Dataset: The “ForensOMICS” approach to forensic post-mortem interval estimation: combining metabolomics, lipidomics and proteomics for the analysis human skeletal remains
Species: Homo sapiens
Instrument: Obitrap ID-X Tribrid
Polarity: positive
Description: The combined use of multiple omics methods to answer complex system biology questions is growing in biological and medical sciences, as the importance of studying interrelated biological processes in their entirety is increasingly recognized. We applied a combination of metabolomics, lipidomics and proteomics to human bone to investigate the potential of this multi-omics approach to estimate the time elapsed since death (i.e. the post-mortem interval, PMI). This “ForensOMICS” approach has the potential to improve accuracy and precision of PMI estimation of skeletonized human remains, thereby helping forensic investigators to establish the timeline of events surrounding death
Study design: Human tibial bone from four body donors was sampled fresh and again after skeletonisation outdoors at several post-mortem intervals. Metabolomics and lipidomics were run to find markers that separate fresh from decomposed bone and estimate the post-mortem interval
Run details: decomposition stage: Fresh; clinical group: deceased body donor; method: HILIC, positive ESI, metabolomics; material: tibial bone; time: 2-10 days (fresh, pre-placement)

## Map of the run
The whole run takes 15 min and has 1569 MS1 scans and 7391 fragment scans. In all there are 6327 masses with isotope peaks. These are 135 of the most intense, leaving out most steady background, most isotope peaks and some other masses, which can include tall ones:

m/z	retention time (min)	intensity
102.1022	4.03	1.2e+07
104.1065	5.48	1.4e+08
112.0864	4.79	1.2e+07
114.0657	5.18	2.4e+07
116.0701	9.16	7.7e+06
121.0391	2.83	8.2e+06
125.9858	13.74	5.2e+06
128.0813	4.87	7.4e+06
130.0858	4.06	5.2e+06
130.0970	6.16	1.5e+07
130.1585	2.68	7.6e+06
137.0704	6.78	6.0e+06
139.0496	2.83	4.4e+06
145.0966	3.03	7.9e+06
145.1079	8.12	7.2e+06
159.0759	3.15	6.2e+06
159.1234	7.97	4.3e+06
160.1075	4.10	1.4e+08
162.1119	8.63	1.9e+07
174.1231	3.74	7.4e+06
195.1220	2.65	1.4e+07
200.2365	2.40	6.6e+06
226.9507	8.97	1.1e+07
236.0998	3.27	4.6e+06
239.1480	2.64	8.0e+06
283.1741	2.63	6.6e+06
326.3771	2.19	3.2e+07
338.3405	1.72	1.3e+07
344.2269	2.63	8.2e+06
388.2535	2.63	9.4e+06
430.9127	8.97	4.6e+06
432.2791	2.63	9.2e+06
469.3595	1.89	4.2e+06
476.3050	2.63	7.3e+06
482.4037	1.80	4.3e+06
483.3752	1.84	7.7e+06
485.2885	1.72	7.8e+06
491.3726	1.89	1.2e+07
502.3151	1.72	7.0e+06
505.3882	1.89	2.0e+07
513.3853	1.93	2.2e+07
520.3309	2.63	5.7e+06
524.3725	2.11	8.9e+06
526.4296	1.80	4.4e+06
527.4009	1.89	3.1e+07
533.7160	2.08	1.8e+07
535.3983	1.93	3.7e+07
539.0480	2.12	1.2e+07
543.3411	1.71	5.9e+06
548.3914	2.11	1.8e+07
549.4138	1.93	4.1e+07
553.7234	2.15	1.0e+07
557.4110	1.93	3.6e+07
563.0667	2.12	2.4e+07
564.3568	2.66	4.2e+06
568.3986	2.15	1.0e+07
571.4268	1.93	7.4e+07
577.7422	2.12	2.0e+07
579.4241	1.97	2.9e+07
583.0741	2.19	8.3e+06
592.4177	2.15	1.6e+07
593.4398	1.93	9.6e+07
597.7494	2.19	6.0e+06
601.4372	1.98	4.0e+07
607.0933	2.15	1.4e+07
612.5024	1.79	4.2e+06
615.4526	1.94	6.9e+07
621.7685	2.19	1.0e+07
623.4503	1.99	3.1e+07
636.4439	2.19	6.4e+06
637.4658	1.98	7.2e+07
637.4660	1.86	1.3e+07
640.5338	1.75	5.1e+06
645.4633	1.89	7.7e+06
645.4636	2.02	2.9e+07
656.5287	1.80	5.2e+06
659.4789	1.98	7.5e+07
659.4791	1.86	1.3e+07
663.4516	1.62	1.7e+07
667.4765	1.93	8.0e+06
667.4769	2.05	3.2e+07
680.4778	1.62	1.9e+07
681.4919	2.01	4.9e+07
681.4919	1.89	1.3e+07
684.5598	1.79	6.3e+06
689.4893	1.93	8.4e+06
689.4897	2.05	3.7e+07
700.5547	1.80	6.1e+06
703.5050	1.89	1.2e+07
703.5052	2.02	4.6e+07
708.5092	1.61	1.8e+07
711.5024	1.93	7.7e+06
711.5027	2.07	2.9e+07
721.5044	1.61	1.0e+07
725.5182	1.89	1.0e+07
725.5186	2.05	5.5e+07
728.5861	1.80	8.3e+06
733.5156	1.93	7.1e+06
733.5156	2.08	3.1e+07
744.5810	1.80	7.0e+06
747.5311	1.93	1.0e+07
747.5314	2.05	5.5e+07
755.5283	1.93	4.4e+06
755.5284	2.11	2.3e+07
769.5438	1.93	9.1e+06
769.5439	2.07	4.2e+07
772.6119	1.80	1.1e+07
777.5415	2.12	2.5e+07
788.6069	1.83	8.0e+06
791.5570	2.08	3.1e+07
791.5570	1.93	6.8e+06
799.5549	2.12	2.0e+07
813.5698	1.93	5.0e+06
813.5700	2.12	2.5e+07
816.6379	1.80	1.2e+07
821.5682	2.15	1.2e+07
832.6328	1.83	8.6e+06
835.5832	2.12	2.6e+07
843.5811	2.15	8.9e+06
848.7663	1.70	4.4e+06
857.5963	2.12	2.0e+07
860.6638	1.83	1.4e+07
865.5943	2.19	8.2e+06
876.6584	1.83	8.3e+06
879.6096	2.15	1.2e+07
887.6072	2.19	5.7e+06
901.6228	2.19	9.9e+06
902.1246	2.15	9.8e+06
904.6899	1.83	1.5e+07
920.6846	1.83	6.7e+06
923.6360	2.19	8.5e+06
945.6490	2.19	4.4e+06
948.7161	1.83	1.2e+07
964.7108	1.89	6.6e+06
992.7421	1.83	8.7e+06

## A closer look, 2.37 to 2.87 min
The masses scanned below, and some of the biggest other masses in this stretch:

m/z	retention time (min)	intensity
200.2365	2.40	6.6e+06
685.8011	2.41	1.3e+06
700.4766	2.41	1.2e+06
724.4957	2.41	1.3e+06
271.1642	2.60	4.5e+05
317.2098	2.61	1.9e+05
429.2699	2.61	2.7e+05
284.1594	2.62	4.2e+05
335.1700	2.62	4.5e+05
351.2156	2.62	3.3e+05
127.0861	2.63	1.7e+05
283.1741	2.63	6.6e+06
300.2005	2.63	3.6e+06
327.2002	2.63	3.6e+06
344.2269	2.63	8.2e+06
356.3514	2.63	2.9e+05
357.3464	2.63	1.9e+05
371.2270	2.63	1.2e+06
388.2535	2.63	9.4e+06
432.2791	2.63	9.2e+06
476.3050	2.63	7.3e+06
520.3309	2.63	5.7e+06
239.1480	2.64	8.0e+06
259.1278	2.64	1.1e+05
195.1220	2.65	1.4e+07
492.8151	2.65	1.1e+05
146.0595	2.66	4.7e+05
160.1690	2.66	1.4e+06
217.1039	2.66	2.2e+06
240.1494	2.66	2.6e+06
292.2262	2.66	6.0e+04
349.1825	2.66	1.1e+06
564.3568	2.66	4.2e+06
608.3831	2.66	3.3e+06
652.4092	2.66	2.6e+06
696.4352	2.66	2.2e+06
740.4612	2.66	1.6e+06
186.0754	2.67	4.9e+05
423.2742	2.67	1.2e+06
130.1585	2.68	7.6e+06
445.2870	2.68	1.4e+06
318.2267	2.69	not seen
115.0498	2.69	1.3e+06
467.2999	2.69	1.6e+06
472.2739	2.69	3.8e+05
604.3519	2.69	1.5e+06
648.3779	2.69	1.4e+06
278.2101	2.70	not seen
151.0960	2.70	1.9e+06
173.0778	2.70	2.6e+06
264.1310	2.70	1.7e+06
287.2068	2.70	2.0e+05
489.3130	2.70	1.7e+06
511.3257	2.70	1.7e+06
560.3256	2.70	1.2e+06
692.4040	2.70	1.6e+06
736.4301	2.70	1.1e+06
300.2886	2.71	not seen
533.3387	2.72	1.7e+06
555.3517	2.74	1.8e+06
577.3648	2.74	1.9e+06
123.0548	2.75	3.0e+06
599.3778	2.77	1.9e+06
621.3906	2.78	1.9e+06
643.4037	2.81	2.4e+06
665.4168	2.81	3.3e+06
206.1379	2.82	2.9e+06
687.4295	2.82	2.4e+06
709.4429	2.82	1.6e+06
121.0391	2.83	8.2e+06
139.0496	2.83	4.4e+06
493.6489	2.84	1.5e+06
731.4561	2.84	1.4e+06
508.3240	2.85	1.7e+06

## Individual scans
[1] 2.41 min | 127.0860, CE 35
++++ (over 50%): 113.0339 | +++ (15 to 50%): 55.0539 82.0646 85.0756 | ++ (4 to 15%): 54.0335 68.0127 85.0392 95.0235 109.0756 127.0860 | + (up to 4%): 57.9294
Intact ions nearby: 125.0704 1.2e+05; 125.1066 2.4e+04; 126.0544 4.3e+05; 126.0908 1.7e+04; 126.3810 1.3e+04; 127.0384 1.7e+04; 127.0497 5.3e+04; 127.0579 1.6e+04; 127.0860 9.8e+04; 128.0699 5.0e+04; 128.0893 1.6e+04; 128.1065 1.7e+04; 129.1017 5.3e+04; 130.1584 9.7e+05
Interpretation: Ion C6H11N2O+, likely [M+H]+ of C6H10N2O; structure open. Some main peaks are unassigned, so the spectrum may be mixed.

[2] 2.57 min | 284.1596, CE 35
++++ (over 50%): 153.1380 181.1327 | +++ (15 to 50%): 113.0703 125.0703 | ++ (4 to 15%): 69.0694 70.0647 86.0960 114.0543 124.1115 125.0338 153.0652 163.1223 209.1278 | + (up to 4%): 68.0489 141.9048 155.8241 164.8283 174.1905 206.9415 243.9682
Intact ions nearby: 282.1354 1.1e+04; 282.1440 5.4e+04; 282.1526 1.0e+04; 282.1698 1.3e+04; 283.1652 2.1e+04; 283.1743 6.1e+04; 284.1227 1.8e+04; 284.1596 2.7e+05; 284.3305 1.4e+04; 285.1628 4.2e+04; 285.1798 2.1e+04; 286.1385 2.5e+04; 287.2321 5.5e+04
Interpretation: Ion formula probably C13H22N3O4+. This ion alone may not settle the call. Confidence 0.68.
Peak assignments: 209.1278: C11H17N2O2+ (loss of C2H5NO2) | 181.1327: C10H17N2O+ | 163.1223: C10H15N2+ | 153.1380: C9H17N2+ | 153.0652: C7H9N2O2+ | 125.0703: C6H9N2O+ | 125.0338: C5H5N2O2+ | 124.1115: C8H14N+ | 114.0543: C5H8NO2+ | 113.0703: C5H9N2O+ | 86.0960: C5H12N+ | 70.0647: C4H8N+ | 69.0694: C5H9+

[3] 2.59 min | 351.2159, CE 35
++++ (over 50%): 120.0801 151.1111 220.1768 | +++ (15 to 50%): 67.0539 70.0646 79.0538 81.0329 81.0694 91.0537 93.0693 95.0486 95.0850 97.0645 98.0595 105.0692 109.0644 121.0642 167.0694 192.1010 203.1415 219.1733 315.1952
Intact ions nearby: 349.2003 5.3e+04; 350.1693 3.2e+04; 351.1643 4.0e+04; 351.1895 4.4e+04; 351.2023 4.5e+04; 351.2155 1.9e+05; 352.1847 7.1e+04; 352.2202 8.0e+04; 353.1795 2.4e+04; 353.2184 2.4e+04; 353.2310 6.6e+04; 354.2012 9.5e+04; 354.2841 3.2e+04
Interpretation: Losses from the precursor: 2 H2O to 315.1952, C5H8O4 to 219.1733. No formula scored well. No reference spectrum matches.

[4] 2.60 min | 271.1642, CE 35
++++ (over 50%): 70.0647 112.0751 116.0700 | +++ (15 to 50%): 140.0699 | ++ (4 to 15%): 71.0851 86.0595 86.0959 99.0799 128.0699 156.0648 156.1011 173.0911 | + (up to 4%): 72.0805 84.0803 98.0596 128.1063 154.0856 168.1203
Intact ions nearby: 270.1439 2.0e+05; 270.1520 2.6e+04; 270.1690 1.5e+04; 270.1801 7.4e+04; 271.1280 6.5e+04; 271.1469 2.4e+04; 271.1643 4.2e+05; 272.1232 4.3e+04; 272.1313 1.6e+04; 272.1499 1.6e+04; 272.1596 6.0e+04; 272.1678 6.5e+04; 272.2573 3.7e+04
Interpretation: Tentatively 1-[2-(hexanoylamino)acetyl]pyrrolidine-2-carboxylic acid, CCCCCC(=O)NCC(=O)N1CCCC1C(=O)O or a related isomer (C13H22N2O4, [M+H]+). Confidence 0.51.
Peak assignments: 173.0911: C7H13N2O3+ (loss of C6H10O) | 156.1011: C8H14NO2+ | 156.0648: C7H10NO3+ | 140.0699: C7H10NO2+ | 128.0699: C6H10NO2+ | 116.0700: C5H10NO2+ | 112.0751: C6H10NO+ | 99.0799: C6H11O+ | 86.0959: C5H12N+ | 86.0595: C4H8NO+ | 71.0851: C5H11+ | 70.0647: C4H8N+

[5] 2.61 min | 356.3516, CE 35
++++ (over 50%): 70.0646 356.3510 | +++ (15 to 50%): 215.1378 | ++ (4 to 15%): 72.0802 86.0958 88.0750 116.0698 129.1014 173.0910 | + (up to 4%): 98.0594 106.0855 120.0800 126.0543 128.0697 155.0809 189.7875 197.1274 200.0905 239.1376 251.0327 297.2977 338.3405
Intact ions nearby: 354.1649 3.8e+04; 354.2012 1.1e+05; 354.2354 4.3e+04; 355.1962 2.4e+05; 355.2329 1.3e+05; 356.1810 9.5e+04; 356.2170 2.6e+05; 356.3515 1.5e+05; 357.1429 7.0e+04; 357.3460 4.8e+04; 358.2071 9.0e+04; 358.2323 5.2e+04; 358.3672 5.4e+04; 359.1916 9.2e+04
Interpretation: Ion C22H46NO2+, likely [M+H]+ of C22H45NO2; structure open. This scan alone may not settle the call. Confidence 0.72. The spectrum may be mixed.
Peak assignments: 356.3510: C22H46NO2+ precursor | 338.3405: C22H44NO+ (loss of H2O) | 116.0698: C5H10NO2+ | 106.0855: C4H12NO2+ | 98.0594: C5H8NO+ | 88.0750: C4H10NO+ | 86.0958: C5H12N+ | 72.0802: C4H10N+ | 70.0646: C4H8N+

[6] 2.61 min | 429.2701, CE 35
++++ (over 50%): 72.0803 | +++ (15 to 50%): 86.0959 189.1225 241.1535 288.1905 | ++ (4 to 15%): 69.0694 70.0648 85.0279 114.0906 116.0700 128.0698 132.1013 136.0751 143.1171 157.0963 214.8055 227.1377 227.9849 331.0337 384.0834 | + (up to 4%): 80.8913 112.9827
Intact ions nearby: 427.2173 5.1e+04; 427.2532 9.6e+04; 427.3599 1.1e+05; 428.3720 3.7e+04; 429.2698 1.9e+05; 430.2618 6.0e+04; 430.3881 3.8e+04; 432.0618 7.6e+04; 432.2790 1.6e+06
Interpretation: Probably FA 18:3 amide of glutamine, C23H38N2O4, as [M+Na]+. This ion alone may not settle the call. Confidence 0.76.
Peak assignments: 241.1535: C12H21N2O3+ | 227.1377: C11H19N2O3+ | 189.1225: C8H17N2O3+ | 157.0963: C7H13N2O2+ | 143.1171: C7H15N2O+ | 136.0751: C8H10NO+ | 132.1013: C6H14NO2+ | 128.0698: C6H10NO2+ | 116.0700: C5H10NO2+ | 114.0906: C6H12NO+ | 86.0959: C5H12N+ | 85.0279: C4H5O2+ | 72.0803: C4H10N+ | 70.0648: C4H8N+ | 69.0694: C5H9+

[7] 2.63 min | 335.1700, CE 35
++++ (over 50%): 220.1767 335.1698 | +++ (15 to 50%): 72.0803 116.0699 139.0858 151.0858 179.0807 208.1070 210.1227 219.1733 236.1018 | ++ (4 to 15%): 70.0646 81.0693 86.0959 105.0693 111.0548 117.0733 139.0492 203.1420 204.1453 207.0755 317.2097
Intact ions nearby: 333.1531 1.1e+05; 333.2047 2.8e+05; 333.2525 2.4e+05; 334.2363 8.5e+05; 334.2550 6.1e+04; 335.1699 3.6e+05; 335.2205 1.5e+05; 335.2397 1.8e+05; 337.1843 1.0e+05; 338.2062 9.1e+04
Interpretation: Ion formula probably C16H23N4O4+. Confidence 0.70.
Peak assignments: 335.1698: C16H23N4O4+ precursor | 236.1018: C11H14N3O3+ (loss of C5H9NO) | 210.1227: C10H16N3O2+ | 208.1070: C10H14N3O2+ | 207.0755: C10H11N2O3+ | 203.1420: C14H19O+ | 179.0807: C9H11N2O2+ | 151.0858: C8H11N2O+ | 139.0858: C7H11N2O+ | 139.0492: C6H7N2O2+ | 116.0699: C5H10NO2+ | 111.0548: C5H7N2O+ | 105.0693: C8H9+ | 86.0959: C5H12N+ | 81.0693: C6H9+ | 72.0803: C4H10N+ | 70.0646: C4H8N+

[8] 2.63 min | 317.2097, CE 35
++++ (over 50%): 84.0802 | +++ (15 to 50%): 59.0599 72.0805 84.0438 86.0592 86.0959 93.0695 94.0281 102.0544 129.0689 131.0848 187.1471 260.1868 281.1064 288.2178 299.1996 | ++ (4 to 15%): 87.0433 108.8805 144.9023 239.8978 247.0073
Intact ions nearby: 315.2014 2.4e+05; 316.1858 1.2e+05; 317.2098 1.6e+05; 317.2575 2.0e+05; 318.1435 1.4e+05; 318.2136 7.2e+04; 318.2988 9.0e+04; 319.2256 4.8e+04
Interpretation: No formula scored well. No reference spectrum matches. The spectrum may be mixed.

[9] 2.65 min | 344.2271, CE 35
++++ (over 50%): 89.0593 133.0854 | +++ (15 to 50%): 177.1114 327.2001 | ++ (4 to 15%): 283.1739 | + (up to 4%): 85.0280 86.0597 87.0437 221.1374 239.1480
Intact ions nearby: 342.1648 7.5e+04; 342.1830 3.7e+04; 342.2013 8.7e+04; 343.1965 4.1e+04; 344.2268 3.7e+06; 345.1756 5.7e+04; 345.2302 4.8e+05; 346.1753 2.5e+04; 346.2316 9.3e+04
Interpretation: Likely heptaethylene glycol, OCCOCCOCCOCCOCCOCCOCCO (C14H30O8, [M+NH4]+). Confidence 0.73.
Possible structures for C14H30O8 [M+NH4]+ (probability): heptaethylene glycol, OCCOCCOCCOCCOCCOCCOCCO: 0.73 | none of these: 0.27
Peak assignments: 327.2001: C14H31O8+ (loss of NH3) | 283.1739: C12H27O7+ (*OCCOCCOCCOCCOCCOCCO) | 177.1114: C8H17O4+ (*CCOCCOCCOCCO) | 133.0854: C6H13O3+ (*CCOCCOCCO) | 89.0593: C4H9O2+ (*CCOCCO)

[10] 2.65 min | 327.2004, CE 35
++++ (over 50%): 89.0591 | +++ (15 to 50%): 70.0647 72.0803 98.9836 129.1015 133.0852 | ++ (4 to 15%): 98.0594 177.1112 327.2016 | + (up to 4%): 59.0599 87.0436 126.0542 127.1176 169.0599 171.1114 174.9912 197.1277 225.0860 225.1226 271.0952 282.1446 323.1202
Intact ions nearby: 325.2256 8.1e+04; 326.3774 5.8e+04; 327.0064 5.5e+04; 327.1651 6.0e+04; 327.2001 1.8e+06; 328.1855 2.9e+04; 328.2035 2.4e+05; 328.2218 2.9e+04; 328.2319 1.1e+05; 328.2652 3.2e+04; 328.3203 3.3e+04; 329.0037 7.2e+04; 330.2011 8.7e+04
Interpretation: Elutes with scan 9, and together they fit one molecule, C14H30O8, as [M+NH4]+ there and [M+H]+ here. From this scan alone: No formula scored well. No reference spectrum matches.

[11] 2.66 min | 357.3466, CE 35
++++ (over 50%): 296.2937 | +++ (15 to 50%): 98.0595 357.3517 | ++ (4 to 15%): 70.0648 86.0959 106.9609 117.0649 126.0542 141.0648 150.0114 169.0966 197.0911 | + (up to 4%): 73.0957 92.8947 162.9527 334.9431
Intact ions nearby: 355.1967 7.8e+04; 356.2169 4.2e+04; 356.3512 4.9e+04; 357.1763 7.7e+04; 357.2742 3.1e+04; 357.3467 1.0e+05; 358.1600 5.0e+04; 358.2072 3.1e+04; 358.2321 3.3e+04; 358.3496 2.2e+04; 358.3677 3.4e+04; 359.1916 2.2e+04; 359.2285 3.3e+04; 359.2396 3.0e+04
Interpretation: Composition C21H45N2O2+; not identified further. This scan alone may not settle the call. Confidence 0.91. The spectrum may be mixed.
Possible structures for C21H44N2O2 [M+H]+ (probability): 3-(hexadecanoylamino)-N,N-dimethylpropan-1-amine oxide, CCCCCCCCCCCCCCCC(=O)NCCC[N+](C)(C)[O-]: 0.32 | N-[2-(2-hydroxyethylamino)ethyl]heptadecanamide, CCCCCCCCCCCCCCCCC(=O)NCCNCCO: 0.09 | N-[3-(2-hydroxyethylamino)propyl]hexadecanamide, CCCCCCCCCCCCCCCC(=O)NCCCNCCO: 0.06 | none of these: 0.53
Peak assignments: 296.2937: C19H38NO+ (loss of C2H7NO) | 117.0649: C4H9N2O2+ | 98.0595: C5H8NO+ | 86.0959: C5H12N+ | 70.0648: C4H8N+

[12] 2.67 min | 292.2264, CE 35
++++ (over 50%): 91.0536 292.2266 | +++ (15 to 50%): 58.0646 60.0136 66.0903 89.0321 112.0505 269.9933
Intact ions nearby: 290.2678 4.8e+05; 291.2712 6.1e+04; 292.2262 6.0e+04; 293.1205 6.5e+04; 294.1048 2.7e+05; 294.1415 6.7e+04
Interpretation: Ion C18H30NO2+, likely [M+H]+ of C18H29NO2; structure open.

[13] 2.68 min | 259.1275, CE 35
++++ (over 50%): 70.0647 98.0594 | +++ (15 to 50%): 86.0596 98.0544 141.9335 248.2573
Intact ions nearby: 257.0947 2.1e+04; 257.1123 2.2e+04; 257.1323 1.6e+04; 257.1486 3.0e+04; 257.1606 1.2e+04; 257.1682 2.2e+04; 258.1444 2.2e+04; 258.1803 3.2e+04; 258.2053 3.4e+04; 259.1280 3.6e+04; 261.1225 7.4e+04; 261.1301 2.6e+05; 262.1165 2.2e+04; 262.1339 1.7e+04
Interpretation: Ion C11H19N2O5+, likely [M+H]+ of C11H18N2O5; structure open. Confidence 0.83.
Peak assignments: 98.0594: C5H8NO+ | 86.0596: C4H8NO+ | 70.0647: C4H8N+

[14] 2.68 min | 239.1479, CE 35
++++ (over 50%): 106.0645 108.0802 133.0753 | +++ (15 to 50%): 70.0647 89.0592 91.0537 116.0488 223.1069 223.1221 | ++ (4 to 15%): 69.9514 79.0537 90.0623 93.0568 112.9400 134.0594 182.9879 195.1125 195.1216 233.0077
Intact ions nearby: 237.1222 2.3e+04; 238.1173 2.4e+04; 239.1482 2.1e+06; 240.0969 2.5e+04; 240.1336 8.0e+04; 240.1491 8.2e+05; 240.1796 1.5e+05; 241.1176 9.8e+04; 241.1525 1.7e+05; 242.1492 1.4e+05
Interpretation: No formula scored well. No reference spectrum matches.

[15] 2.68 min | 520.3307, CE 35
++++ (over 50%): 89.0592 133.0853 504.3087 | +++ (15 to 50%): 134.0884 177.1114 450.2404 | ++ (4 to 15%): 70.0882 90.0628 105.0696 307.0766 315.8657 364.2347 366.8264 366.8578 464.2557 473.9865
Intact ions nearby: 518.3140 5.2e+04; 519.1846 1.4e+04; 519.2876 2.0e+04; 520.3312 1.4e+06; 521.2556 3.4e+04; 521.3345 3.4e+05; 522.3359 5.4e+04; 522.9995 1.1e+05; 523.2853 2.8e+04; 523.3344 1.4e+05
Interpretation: No formula scored well. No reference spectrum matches.

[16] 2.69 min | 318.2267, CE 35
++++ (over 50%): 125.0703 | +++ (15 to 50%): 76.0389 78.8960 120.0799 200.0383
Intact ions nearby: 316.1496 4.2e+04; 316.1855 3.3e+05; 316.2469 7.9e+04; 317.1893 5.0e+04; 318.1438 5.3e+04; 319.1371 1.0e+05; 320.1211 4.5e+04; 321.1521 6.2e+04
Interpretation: Composition C16H32NO5+; not identified further. This scan alone may not settle the call. Some main peaks are unassigned, so the spectrum may be mixed.

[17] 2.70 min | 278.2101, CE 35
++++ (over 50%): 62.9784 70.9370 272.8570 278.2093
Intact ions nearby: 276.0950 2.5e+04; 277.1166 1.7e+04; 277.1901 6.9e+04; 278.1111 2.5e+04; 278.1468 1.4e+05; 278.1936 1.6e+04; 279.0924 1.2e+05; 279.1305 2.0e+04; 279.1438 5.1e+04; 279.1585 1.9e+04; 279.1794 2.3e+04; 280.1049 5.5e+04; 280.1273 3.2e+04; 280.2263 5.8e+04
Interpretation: Ion formula probably C17H28NO2+.

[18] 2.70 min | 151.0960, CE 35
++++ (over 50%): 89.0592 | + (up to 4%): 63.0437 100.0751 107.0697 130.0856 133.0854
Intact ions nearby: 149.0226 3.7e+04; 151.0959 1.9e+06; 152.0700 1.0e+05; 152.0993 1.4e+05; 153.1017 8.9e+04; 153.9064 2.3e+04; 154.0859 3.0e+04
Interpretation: Likely Triethylene glycol, OCCOCCOCCO (C6H14O4, [M+H]+). Confidence 0.81.
Possible structures for C6H14O4 [M+H]+ (probability): Triethylene glycol, OCCOCCOCCO: 0.81 | none of these: 0.19
Peak assignments: 89.0592: C4H9O2+ (*CCOCCO)

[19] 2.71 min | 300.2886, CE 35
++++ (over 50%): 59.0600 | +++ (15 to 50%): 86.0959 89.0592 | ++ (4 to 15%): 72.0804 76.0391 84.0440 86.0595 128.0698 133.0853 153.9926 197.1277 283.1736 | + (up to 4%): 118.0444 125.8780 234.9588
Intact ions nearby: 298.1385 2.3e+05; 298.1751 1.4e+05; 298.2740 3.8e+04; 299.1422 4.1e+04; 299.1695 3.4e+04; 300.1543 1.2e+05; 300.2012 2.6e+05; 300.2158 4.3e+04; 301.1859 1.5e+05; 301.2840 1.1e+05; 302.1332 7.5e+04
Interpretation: Composition C18H38NO2+; not identified further. This scan alone may not settle the call. Some main peaks are unassigned, so the spectrum may be mixed.

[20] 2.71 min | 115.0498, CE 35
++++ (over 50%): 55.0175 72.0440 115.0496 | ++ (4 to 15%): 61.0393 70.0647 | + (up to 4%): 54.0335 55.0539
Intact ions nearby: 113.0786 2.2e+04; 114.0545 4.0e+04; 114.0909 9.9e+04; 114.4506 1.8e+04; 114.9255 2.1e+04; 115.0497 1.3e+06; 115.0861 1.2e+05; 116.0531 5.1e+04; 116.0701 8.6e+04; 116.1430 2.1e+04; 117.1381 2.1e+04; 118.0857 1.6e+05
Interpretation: Ion C4H7N2O2+, likely [M+H]+ of C4H6N2O2; structure open. Confidence 0.85.
Possible structures for C4H6N2O2 [M+H]+ (probability): N-carbamoylprop-2-enamide, C=CC(=O)NC(N)=O: 0.12 | 5,6-Dihydrouracil, O=C1CCNC(=O)N1: 0.07 | none of these: 0.81
Peak assignments: 115.0496: C4H7N2O2+ precursor | 72.0440: C3H6NO+ (loss of HNCO) | 55.0175: C3H3O+ (loss of CH4N2O)

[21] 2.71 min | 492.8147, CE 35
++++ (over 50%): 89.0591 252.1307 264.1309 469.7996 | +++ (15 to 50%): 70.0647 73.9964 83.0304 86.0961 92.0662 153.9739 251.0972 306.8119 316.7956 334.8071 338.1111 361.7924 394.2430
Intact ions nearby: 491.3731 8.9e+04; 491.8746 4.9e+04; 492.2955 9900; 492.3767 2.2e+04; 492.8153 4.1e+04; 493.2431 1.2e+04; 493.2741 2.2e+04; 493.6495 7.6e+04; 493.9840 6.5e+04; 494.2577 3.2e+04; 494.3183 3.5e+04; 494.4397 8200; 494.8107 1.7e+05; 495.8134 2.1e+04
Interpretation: Likely inorganic or metal-containing ion. This scan alone may not settle the call. Confidence 0.78. The spectrum may be mixed.

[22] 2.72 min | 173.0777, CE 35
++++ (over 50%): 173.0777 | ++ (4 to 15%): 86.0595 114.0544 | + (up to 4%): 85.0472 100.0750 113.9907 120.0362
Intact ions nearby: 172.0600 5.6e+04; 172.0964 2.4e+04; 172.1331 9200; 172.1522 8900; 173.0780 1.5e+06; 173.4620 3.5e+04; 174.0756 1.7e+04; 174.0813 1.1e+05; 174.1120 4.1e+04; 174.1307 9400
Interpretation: Elutes with scan 18, and the two masses fit one molecule, C6H14O4, as [M+H]+ there and [M+Na]+ here. So this ion is probably C6H14NaO4+.

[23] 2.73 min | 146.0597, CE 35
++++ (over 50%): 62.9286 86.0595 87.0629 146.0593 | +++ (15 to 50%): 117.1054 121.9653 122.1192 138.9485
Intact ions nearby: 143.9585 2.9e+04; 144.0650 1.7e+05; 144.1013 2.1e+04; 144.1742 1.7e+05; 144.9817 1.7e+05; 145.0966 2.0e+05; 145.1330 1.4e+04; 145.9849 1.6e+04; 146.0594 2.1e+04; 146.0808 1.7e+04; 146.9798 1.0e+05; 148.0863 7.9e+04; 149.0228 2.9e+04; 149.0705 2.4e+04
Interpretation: Ion formula probably C9H8NO+. Some main peaks are unassigned, so the spectrum may be mixed. The spectrum may be mixed.

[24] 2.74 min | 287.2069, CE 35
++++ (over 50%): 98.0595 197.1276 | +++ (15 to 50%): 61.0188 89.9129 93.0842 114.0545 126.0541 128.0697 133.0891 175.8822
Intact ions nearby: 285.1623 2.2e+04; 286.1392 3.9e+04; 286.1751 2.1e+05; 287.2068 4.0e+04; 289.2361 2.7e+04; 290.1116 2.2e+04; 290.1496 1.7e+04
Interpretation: Candidate ion formulas, none certain: C13H27N4O3+ 0.35. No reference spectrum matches.

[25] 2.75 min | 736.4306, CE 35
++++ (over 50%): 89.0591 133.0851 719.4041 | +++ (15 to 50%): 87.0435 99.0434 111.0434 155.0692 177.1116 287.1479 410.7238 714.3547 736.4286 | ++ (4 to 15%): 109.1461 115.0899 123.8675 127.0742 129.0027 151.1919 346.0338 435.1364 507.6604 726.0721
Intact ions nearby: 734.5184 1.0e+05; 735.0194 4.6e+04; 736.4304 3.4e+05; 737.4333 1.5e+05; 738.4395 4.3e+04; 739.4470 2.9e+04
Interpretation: Losses from the precursor: NH3 to 719.4041. Candidate ion formulas, none certain: C32H66NO17+ 0.70; C36H63N3NaO11+ 0.10. Top candidate: [M+NH4]+ of C32H62O17. If C32H66NO17+: assigned ions: 719.4041 C32H63O17+, 287.1479 C14H23O6+, 177.1116 C8H17O4+, 155.0692 C8H11O3+, 133.0851 C6H13O3+, 127.0742 C7H11O2+, 111.0434 C6H7O2+, 99.0434 C5H7O2+, 89.0591 C4H9O2+, 87.0435 C4H7O2+. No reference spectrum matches.

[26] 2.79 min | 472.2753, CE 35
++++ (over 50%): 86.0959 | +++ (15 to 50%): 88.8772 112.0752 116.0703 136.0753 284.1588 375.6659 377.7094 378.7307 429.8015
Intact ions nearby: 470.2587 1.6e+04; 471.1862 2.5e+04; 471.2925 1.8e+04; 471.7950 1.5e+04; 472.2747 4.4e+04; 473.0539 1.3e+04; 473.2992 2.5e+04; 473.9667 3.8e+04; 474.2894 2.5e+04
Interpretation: No formula scored well. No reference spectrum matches.

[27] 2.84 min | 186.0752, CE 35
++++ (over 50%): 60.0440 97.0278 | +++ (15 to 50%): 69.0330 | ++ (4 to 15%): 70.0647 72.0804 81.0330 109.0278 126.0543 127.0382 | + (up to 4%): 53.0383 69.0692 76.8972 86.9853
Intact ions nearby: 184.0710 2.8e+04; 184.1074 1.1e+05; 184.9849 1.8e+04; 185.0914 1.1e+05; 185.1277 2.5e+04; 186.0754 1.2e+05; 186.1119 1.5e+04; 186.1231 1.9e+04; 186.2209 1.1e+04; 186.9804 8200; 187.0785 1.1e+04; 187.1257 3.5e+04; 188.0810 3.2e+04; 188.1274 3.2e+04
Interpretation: Composition C8H12NO4+; not identified further. Confidence 1.00.
Peak assignments: 127.0382: C6H7O3+ (loss of C2H5NO) | 126.0543: C6H8NO2+ (loss of C2H4O2) | 109.0278: C6H5O2+ (loss of C2H7NO2) | 97.0278: C5H5O2+ (loss of C3H7NO2) | 81.0330: C5H5O+ | 72.0804: C4H10N+ | 70.0647: C4H8N+ | 69.0330: C4H5O+ | 60.0440: C2H6NO+

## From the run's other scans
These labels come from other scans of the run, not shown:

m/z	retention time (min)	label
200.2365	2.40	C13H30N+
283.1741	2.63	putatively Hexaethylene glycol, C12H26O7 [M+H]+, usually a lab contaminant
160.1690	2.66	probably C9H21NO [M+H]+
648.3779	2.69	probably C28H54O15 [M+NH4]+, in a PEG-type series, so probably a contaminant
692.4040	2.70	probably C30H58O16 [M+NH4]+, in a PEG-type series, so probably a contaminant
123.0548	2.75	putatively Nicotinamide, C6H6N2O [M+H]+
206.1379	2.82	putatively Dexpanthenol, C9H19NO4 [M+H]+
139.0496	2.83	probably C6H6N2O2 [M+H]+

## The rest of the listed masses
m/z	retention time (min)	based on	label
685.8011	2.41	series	probably an ethoxylated polymer, in a series 44.026 Da apart in neutral mass
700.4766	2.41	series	probably an ethoxylated polymer, in a series 44.026 Da apart in neutral mass
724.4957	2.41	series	probably an ethoxylated polymer, in a series 44.026 Da apart in neutral mass
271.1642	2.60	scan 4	tentatively 1-[2-(hexanoylamino)acetyl]pyrrolidine-2-carboxylic acid or an isomer, C13H22N2O4 [M+H]+
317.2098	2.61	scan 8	unknown
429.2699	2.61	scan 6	likely FA 18:3 amide of glutamine, C23H38N2O4 [M+Na]+
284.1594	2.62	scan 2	tentatively C13H22N3O4+
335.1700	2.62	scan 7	tentatively C16H23N4O4+
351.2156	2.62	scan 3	unknown
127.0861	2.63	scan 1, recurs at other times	probably C6H10N2O [M+H]+ (the spectrum may be mixed) (perhaps background, or a peak's tail)
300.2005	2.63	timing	probably [M+NH4]+ of the molecule that gives 283.1741 (putatively Hexaethylene glycol), usually a lab contaminant
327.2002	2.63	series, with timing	probably [M+H]+ of the molecule that gives 344.2269 (likely heptaethylene glycol), usually a lab contaminant
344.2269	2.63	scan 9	likely heptaethylene glycol, C14H30O8 [M+NH4]+, usually a lab contaminant
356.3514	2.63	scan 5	probably C22H45NO2 [M+H]+ (the spectrum may be mixed)
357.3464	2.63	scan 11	probably C21H45N2O2+ (the spectrum may be mixed)
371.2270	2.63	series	probably an ethoxylated polymer, in a series 44.026 Da apart in neutral mass
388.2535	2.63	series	probably an ethoxylated polymer, in a series 44.026 Da apart in neutral mass
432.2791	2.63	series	probably an ethoxylated polymer, in a series 44.026 Da apart in neutral mass
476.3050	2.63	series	probably an ethoxylated polymer, in a series 44.026 Da apart in neutral mass
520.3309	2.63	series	probably an ethoxylated polymer, in a series 44.026 Da apart in neutral mass
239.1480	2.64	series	probably an ethoxylated polymer, in a series 44.026 Da apart in neutral mass
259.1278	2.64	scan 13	probably C11H18N2O5 [M+H]+
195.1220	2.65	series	probably an ethoxylated polymer, in a series 44.026 Da apart in neutral mass
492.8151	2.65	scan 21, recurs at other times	probably an inorganic or metal-containing ion (perhaps background, or a peak's tail)
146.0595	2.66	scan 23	tentatively C9H8NO+ (the spectrum may be mixed)
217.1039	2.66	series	probably an ethoxylated polymer, in a series 44.026 Da apart in neutral mass
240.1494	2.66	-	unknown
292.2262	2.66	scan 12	probably C18H29NO2 [M+H]+
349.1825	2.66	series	probably an ethoxylated polymer, in a series 44.026 Da apart in neutral mass
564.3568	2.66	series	probably an ethoxylated polymer, in a series 44.026 Da apart in neutral mass
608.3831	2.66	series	probably an ethoxylated polymer, in a series 44.026 Da apart in neutral mass
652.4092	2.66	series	probably an ethoxylated polymer, in a series 44.026 Da apart in neutral mass
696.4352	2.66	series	probably an ethoxylated polymer, in a series 44.026 Da apart in neutral mass
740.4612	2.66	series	probably an ethoxylated polymer, in a series 44.026 Da apart in neutral mass
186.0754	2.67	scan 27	C8H12NO4+
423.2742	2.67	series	probably an ethoxylated polymer, in a series 44.026 Da apart in neutral mass
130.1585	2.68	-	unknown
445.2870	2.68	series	probably an ethoxylated polymer, in a series 44.026 Da apart in neutral mass
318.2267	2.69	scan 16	probably C16H32NO5+ (the spectrum may be mixed) (not in the survey scan, so doubtful)
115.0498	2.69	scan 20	probably C4H6N2O2 [M+H]+
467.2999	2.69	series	probably an ethoxylated polymer, in a series 44.026 Da apart in neutral mass
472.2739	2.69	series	probably an ethoxylated polymer, in a series 44.026 Da apart in neutral mass
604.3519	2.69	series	probably an ethoxylated polymer, in a series 44.026 Da apart in neutral mass
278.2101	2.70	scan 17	tentatively C17H28NO2+ (not in the survey scan, so doubtful)
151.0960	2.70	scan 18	likely Triethylene glycol, C6H14O4 [M+H]+, usually a lab contaminant
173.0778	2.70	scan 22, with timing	probably [M+Na]+ of the molecule that gives 151.0960 (likely Triethylene glycol), usually a lab contaminant
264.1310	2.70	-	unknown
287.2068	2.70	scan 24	unknown
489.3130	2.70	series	probably an ethoxylated polymer, in a series 44.026 Da apart in neutral mass
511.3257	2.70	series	probably an ethoxylated polymer, in a series 44.026 Da apart in neutral mass
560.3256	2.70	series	probably an ethoxylated polymer, in a series 44.026 Da apart in neutral mass
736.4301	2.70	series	probably an ethoxylated polymer, in a series 44.026 Da apart in neutral mass
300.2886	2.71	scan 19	probably C18H38NO2+ (the spectrum may be mixed) (not in the survey scan, so doubtful)
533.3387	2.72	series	probably an ethoxylated polymer, in a series 44.026 Da apart in neutral mass
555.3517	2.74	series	probably an ethoxylated polymer, in a series 44.026 Da apart in neutral mass
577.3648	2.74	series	probably an ethoxylated polymer, in a series 44.026 Da apart in neutral mass
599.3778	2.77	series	probably an ethoxylated polymer, in a series 44.026 Da apart in neutral mass
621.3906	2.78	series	probably an ethoxylated polymer, in a series 44.026 Da apart in neutral mass
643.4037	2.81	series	probably an ethoxylated polymer, in a series 44.026 Da apart in neutral mass
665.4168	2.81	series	probably an ethoxylated polymer, in a series 44.026 Da apart in neutral mass
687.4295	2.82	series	probably an ethoxylated polymer, in a series 44.026 Da apart in neutral mass
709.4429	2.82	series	probably an ethoxylated polymer, in a series 44.026 Da apart in neutral mass
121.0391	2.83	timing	probably [M+H-H2O]+ of the molecule that gives 139.0496 (C6H6N2O2)
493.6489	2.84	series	probably an ethoxylated polymer, in a series 44.026 Da apart in neutral mass
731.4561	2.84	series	probably an ethoxylated polymer, in a series 44.026 Da apart in neutral mass
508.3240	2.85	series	probably an ethoxylated polymer, in a series 44.026 Da apart in neutral mass

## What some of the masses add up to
- At 2.63 min, 2 masses probably come from one molecule, likely heptaethylene glycol (C14H30O8), usually a lab contaminant: 344.2269 [M+NH4]+ and 327.2002 [M+H]+.
- At 2.63 min, 2 masses probably come from one molecule, putatively Hexaethylene glycol (C12H26O7), usually a lab contaminant: 283.1741 [M+H]+ and 300.2005 [M+NH4]+.
- At 2.70 min, 2 masses probably come from one molecule, likely Triethylene glycol (C6H14O4), usually a lab contaminant: 151.0960 [M+H]+ and 173.0778 [M+Na]+.
- At 2.83 min, 2 masses probably come from one molecule, C6H6N2O2: 139.0496 [M+H]+ and 121.0391 [M+H-H2O]+.